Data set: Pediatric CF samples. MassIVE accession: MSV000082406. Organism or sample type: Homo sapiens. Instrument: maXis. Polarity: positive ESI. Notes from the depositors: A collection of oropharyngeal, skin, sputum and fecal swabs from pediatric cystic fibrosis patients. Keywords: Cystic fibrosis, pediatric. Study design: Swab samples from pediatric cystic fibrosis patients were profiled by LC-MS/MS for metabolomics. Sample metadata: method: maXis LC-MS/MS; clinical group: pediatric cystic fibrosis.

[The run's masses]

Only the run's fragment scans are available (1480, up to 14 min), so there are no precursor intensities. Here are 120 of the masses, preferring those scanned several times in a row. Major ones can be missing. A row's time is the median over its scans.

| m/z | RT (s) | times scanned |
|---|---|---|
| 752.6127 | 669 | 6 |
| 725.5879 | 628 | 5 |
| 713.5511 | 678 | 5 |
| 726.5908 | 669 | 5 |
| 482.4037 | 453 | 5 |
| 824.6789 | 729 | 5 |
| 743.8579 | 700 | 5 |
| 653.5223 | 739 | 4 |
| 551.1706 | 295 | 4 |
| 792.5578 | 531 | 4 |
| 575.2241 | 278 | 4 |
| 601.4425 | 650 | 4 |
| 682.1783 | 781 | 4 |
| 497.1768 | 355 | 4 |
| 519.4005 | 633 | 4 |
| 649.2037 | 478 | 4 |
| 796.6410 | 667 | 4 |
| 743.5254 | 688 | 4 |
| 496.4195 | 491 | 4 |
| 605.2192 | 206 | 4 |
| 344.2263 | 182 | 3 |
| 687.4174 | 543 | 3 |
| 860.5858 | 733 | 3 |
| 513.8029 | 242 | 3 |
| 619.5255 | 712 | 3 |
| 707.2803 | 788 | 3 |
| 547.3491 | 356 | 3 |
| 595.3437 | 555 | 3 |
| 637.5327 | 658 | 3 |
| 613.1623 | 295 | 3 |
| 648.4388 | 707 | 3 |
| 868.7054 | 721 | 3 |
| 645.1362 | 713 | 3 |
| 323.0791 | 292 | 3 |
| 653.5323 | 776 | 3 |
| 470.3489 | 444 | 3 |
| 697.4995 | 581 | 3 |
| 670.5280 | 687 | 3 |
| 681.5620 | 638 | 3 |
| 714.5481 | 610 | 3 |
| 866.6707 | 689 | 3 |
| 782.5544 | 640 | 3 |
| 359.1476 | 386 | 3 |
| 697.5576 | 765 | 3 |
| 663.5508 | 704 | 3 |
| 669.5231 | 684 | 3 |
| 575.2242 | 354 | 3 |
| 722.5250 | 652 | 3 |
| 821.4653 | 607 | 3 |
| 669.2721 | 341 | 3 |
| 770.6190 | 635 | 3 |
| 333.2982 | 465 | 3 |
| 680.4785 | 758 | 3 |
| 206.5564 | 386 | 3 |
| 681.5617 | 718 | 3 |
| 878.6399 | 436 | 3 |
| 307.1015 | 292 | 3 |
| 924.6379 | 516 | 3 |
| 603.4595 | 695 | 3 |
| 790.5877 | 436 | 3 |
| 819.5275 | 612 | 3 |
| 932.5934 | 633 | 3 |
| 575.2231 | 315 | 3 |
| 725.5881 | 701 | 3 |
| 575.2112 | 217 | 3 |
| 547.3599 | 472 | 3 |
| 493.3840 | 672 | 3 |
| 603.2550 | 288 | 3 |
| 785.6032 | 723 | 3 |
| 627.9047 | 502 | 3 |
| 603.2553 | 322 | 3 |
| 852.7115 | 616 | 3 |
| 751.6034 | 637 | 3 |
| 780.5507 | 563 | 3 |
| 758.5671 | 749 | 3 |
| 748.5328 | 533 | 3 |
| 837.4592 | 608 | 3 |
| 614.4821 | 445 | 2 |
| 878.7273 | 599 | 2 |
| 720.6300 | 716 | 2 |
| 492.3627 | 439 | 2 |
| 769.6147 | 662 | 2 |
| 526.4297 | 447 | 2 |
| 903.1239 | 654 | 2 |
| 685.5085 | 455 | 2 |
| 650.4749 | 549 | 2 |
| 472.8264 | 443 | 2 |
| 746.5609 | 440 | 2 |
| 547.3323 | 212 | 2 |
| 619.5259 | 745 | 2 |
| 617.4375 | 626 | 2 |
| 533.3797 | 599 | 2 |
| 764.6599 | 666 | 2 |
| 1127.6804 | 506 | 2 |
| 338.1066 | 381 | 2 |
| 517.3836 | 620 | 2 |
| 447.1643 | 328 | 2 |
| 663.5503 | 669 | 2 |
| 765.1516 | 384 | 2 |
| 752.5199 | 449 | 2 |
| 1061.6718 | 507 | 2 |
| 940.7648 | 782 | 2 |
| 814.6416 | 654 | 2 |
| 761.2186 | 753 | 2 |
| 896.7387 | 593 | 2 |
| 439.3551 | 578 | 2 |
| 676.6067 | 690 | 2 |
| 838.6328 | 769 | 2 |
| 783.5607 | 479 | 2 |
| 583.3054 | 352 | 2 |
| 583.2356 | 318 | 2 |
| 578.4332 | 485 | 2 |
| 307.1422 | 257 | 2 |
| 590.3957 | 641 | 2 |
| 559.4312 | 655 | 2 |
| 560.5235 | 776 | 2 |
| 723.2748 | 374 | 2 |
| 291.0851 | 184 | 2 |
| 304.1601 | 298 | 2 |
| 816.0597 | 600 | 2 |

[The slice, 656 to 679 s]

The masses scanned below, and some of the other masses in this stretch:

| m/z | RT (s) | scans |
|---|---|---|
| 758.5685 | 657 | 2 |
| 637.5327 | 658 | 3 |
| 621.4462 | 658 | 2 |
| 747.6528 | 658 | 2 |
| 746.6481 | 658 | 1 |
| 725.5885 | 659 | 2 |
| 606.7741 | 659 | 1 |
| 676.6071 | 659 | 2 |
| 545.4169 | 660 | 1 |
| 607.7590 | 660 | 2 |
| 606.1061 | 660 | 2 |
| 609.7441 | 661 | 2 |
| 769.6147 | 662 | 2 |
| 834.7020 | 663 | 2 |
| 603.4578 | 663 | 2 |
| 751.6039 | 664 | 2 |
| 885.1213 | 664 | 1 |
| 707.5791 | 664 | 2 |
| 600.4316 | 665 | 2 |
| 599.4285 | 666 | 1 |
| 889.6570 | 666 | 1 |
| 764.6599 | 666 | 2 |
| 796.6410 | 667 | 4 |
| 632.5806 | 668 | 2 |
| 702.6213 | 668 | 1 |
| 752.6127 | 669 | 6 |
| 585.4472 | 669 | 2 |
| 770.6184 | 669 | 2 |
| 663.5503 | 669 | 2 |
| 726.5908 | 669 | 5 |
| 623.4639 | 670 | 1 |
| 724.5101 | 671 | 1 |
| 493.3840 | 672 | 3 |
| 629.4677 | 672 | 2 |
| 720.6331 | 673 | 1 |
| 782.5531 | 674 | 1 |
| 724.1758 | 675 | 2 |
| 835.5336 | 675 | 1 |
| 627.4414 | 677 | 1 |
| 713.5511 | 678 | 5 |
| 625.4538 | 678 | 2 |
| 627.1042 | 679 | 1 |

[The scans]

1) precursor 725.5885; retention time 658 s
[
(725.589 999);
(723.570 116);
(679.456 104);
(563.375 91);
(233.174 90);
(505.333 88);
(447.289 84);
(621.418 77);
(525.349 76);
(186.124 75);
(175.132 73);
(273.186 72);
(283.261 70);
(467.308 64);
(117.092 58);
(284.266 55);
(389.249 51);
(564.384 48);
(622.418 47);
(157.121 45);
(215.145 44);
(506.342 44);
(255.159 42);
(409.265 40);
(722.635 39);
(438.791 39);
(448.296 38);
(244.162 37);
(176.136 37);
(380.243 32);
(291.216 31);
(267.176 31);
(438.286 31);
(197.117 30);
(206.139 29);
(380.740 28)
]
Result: Tentative composition C41H82NaO8+. This ion alone may not settle the call.

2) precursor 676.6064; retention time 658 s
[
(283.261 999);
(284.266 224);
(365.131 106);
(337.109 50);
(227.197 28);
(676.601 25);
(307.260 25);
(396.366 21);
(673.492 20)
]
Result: [M+NH4]+ of C39H78O7; probably CCCCCCCCCCCCCCCC(=O)OCCOCCOCCOCCOCCOCCCCCCCCCCCCC or a near isomer.
Peak assignments:
676.601 = precursor
283.261 = C18H35O2+

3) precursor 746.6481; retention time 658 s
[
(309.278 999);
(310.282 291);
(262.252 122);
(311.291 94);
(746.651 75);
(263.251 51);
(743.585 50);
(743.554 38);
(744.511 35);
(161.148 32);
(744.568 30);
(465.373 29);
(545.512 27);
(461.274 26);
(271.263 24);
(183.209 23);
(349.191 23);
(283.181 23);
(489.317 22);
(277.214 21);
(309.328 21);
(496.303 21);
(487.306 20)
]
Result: Tentative composition C43H88NO8+. This ion alone may not settle the call.
Peak assignments:
746.651 = precursor
309.278 = C20H37O2+
262.252 = C18H32N+

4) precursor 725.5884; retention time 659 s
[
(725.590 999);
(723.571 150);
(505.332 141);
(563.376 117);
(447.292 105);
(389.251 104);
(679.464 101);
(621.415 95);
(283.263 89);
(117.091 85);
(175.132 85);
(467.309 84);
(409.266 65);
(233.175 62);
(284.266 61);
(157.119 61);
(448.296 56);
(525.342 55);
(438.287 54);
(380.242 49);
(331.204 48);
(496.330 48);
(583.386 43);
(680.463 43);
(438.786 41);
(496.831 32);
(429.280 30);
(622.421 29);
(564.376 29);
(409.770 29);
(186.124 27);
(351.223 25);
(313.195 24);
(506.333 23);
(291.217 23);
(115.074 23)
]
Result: Tentative composition C41H82NaO8+. This ion alone may not settle the call.

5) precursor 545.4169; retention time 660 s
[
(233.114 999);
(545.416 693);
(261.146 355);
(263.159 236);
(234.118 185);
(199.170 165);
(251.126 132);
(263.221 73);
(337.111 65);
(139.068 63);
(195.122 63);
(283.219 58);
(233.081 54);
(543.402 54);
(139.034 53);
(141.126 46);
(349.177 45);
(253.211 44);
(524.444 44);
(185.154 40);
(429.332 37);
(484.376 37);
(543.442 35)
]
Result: C32H58NaO5+; most likely C32H58O5 as [M+Na]+. No structure assigned. This scan alone may not settle the call.
Peak assignments:
545.416 = precursor
263.221 = C14H31O4+
261.146 = C14H22NaO3+
233.114 = C12H18NaO3+
195.122 = C8H19O5+
185.154 = C11H21O2+
141.126 = C9H17O+

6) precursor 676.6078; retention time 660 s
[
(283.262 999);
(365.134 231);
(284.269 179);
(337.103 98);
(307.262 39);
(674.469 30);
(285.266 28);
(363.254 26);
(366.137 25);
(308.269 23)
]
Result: [M+NH4]+ of C39H78O7; probably CCCCCCCCCCCCCCCC(=O)OCCOCCOCCOCCOCCOCCCCCCCCCCCCC or a near isomer.
Peak assignments:
283.262 = C18H35O2+

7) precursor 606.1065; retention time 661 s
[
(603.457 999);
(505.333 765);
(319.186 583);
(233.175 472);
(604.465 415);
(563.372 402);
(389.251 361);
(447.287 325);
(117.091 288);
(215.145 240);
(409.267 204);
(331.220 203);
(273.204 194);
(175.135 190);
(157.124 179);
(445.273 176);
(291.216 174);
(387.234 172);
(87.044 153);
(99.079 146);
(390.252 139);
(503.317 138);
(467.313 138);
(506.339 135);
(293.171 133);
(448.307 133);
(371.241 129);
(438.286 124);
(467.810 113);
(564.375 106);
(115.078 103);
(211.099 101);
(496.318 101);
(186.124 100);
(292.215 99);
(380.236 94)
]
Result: By mass alone: 117.091 C6H13O2+, 87.044 C4H7O2+. No confident formula. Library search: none.

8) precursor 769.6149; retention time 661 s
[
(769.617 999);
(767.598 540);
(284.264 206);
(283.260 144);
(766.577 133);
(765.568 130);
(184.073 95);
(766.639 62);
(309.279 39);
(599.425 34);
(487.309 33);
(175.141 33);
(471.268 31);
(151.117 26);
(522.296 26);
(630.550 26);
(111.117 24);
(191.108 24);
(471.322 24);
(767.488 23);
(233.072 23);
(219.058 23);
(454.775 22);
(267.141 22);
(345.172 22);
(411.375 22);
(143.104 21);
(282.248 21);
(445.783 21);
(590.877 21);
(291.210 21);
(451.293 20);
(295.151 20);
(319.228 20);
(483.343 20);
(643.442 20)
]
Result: Tentative composition C43H86NaO9+. This ion alone may not settle the call.

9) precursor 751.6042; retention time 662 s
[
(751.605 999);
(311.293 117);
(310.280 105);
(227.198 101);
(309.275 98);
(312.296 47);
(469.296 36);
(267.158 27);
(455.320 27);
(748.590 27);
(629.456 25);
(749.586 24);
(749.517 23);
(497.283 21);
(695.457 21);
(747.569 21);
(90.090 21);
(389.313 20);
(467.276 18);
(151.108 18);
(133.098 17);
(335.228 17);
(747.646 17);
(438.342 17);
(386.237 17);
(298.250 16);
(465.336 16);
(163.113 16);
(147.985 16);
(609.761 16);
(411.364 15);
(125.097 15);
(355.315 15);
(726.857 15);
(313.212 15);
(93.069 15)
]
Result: By mass alone: 125.097 C8H13O+, 93.069 C7H9+. No confident formula. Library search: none.

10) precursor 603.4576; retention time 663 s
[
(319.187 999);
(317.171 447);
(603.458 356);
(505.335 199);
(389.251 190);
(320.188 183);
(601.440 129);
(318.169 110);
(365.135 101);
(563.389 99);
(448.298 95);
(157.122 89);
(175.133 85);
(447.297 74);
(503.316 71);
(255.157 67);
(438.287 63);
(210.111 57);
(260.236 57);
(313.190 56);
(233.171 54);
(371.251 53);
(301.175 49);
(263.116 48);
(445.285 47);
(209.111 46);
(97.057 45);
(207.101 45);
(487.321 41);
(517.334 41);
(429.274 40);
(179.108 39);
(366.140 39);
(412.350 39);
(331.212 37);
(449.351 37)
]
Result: Tentative composition C35H64NaO6+.
Structure candidates for C35H64O6 [M+Na]+, most likely first:
Giganin, CCCCCCCCCCCCCCC(O)C(O)CCC=CCCC(O)CCCCCC(O)CC1=CC(C)OC1=O (0.10)
Murisolin, CCCCCCCCCCCCC(O)C1CCC(C(O)CCCCCCCCCCC(O)CC2=CC(C)OC2=O)O1 (0.05)
CCCCCCCCCCCCCCC(O)C1CC(O)C(CCCCCCCCCC(O)CC2=CC(C)OC2=O)O1 (0.04)
Corossoline, CCCCCCCCCCCCC(O)C1CCC(C(O)CCCCC(O)CCCCCCCC2=CC(C)OC2=O)O1 (0.04)
Longifolicin, CCCCCCCCCCCCCCC(O)C1CCC(C(O)CCC(O)CCCCCCCC2=CC(C)OC2=O)O1 (0.03)
something else (0.74)
Peak assignments:
603.458 = precursor
319.187 = C17H28NaO4+
317.171 = C17H26NaO4+
301.175 = C17H26NaO3+
207.101 = C12H15O3+
175.133 = C9H19O3+
157.122 = C9H17O2+

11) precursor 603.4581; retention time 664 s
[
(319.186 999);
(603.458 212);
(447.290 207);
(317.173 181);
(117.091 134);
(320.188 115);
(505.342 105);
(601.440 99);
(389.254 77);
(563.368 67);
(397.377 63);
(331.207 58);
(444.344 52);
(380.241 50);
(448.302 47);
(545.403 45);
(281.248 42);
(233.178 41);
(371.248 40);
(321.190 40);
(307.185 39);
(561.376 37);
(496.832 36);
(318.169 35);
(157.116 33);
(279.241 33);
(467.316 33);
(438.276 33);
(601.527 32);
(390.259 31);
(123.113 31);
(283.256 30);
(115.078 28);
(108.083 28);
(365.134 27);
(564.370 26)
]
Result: Tentative composition C35H64NaO6+.
Structure candidates for C35H64O6 [M+Na]+, most likely first:
Giganin, CCCCCCCCCCCCCCC(O)C(O)CCC=CCCC(O)CCCCCC(O)CC1=CC(C)OC1=O (0.10)
Murisolin, CCCCCCCCCCCCC(O)C1CCC(C(O)CCCCCCCCCCC(O)CC2=CC(C)OC2=O)O1 (0.05)
CCCCCCCCCCCCCCC(O)C1CC(O)C(CCCCCCCCCC(O)CC2=CC(C)OC2=O)O1 (0.04)
Corossoline, CCCCCCCCCCCCC(O)C1CCC(C(O)CCCCC(O)CCCCCCCC2=CC(C)OC2=O)O1 (0.04)
Longifolicin, CCCCCCCCCCCCCCC(O)C1CCC(C(O)CCC(O)CCCCCCCC2=CC(C)OC2=O)O1 (0.03)
something else (0.74)
Peak assignments:
603.458 = precursor
331.207 = C15H32NaO6+
319.186 = C17H28NaO4+
117.091 = C6H13O2+

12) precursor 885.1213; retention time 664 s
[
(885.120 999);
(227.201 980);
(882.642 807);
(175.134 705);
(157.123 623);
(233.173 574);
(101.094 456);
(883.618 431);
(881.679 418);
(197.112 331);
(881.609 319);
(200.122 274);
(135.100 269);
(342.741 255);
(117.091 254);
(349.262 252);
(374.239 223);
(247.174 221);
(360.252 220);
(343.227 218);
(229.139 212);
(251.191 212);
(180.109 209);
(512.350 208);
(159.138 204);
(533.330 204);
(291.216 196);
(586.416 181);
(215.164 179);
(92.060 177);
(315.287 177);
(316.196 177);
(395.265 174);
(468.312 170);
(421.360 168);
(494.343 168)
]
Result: By mass alone: 159.138 C9H19O2+, 157.123 C9H17O2+, 117.091 C6H13O2+. No confident formula. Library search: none.

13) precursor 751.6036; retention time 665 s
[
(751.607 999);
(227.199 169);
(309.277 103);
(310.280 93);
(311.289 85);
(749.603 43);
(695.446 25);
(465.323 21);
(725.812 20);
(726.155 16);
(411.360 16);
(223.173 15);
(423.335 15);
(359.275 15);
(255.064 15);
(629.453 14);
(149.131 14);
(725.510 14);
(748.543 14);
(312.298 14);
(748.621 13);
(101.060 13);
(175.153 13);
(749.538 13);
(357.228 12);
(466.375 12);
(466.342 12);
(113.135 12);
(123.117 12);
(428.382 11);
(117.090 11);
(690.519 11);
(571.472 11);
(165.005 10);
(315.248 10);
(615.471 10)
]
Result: By mass alone: 123.117 C9H15+, 101.060 C5H9O2+. No confident formula. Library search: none.

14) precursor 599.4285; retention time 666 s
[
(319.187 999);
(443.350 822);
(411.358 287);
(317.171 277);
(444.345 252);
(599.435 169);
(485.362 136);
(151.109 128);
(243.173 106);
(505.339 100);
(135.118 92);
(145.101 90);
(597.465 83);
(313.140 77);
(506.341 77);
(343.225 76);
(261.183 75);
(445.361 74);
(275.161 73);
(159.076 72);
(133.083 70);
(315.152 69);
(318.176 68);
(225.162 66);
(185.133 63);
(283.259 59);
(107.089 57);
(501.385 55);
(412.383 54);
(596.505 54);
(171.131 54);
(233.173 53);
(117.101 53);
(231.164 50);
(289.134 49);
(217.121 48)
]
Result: Tentative composition C37H59O6+. This scan alone may not settle the call.

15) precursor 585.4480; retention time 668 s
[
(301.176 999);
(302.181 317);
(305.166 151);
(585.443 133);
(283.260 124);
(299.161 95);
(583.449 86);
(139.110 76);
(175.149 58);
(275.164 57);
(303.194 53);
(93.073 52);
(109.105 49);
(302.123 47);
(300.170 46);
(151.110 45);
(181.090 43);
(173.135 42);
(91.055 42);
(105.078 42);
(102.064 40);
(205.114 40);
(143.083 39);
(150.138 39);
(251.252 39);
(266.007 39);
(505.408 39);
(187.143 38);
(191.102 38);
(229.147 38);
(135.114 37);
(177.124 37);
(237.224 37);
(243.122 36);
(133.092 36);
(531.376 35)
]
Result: Tentative composition C37H61O5+. This scan alone may not settle the call. Much of the strong signal is not assigned to this ion.

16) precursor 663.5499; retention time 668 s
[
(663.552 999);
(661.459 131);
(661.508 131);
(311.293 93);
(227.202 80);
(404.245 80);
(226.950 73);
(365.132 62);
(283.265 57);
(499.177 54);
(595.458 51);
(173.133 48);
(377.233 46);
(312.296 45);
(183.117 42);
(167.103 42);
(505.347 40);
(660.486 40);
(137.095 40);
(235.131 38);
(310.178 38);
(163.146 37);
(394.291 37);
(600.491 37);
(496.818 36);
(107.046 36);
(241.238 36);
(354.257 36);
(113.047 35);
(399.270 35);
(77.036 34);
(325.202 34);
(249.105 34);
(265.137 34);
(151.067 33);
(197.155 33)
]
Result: Tentative composition C41H75O6+. This scan alone may not settle the call.

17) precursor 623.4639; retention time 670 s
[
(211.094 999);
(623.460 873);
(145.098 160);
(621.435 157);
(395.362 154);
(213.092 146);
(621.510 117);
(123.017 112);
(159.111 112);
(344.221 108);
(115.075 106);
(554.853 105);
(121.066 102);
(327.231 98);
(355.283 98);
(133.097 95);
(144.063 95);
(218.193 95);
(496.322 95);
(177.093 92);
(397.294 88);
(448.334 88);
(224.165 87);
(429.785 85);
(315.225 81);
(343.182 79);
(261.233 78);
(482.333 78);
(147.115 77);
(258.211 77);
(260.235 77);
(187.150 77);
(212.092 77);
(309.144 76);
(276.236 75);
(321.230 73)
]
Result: Tentative composition C38H64NaO5+. This ion alone may not settle the call.
Peak assignments:
623.460 = precursor
397.294 = C23H41O5+
355.283 = C21H39O4+
327.231 = C22H31O2+
309.144 = C18H22NaO3+
211.094 = C9H16NaO4+
115.075 = C6H11O2+

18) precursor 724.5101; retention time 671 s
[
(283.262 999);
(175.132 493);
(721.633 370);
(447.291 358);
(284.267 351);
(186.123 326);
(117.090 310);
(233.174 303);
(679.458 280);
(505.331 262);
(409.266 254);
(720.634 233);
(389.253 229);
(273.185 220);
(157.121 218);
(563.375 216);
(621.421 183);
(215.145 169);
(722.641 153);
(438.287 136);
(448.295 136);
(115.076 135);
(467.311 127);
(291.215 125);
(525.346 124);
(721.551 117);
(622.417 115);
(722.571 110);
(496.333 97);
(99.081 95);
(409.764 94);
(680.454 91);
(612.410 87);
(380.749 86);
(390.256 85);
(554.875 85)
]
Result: By mass alone: 115.076 C6H11O2+, 99.081 C6H11O+. No confident formula. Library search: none.

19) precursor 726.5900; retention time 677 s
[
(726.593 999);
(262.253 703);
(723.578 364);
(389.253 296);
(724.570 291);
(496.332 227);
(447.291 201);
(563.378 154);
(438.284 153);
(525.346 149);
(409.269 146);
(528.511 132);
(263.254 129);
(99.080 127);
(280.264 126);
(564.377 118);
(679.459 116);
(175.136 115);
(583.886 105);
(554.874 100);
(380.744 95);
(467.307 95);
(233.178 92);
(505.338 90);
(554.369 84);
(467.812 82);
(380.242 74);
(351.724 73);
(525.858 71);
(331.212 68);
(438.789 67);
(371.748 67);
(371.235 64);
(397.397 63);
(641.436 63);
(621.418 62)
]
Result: Tentative composition C42H80NO8+. This scan alone may not settle the call.

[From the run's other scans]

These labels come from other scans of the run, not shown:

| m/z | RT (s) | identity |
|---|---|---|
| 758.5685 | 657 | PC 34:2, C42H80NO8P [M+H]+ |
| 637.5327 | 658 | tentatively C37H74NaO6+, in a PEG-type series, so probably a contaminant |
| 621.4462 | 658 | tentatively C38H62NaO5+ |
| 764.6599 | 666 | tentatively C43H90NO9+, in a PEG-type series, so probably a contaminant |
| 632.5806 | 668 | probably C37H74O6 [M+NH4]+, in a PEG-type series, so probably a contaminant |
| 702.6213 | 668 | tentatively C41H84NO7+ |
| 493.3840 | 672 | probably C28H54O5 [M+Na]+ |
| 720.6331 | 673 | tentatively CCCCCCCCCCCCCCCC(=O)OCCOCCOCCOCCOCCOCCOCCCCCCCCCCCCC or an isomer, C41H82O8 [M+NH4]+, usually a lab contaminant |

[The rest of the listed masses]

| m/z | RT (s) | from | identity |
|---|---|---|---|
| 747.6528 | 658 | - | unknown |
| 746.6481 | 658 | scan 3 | tentatively C43H88NO8+ |
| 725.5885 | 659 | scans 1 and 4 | tentatively C41H82NaO8+, in a PEG-type series, so probably a contaminant |
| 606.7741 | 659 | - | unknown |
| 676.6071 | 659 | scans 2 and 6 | likely CCCCCCCCCCCCCCCC(=O)OCCOCCOCCOCCOCCOCCCCCCCCCCCCC or an isomer, C39H78O7 [M+NH4]+, usually a lab contaminant |
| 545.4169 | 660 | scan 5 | probably C32H58O5 [M+Na]+ |
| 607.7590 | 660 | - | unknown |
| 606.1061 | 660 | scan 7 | unknown |
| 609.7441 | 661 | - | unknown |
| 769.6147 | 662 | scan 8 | tentatively C43H86NaO9+, in a PEG-type series, so probably a contaminant |
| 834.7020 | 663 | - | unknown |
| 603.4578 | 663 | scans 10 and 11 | tentatively C35H64NaO6+ |
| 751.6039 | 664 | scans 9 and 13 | unknown |
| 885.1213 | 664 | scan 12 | unknown |
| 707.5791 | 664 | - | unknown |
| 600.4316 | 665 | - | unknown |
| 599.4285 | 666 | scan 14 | tentatively C37H59O6+ |
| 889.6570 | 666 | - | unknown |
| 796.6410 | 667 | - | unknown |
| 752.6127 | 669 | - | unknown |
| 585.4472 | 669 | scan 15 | tentatively C37H61O5+ (the spectrum may be mixed) |
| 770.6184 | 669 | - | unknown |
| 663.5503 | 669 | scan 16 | tentatively C41H75O6+ |
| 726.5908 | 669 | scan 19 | tentatively C42H80NO8+ |
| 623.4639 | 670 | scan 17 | tentatively C38H64NaO5+ |
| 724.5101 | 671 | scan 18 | unknown |
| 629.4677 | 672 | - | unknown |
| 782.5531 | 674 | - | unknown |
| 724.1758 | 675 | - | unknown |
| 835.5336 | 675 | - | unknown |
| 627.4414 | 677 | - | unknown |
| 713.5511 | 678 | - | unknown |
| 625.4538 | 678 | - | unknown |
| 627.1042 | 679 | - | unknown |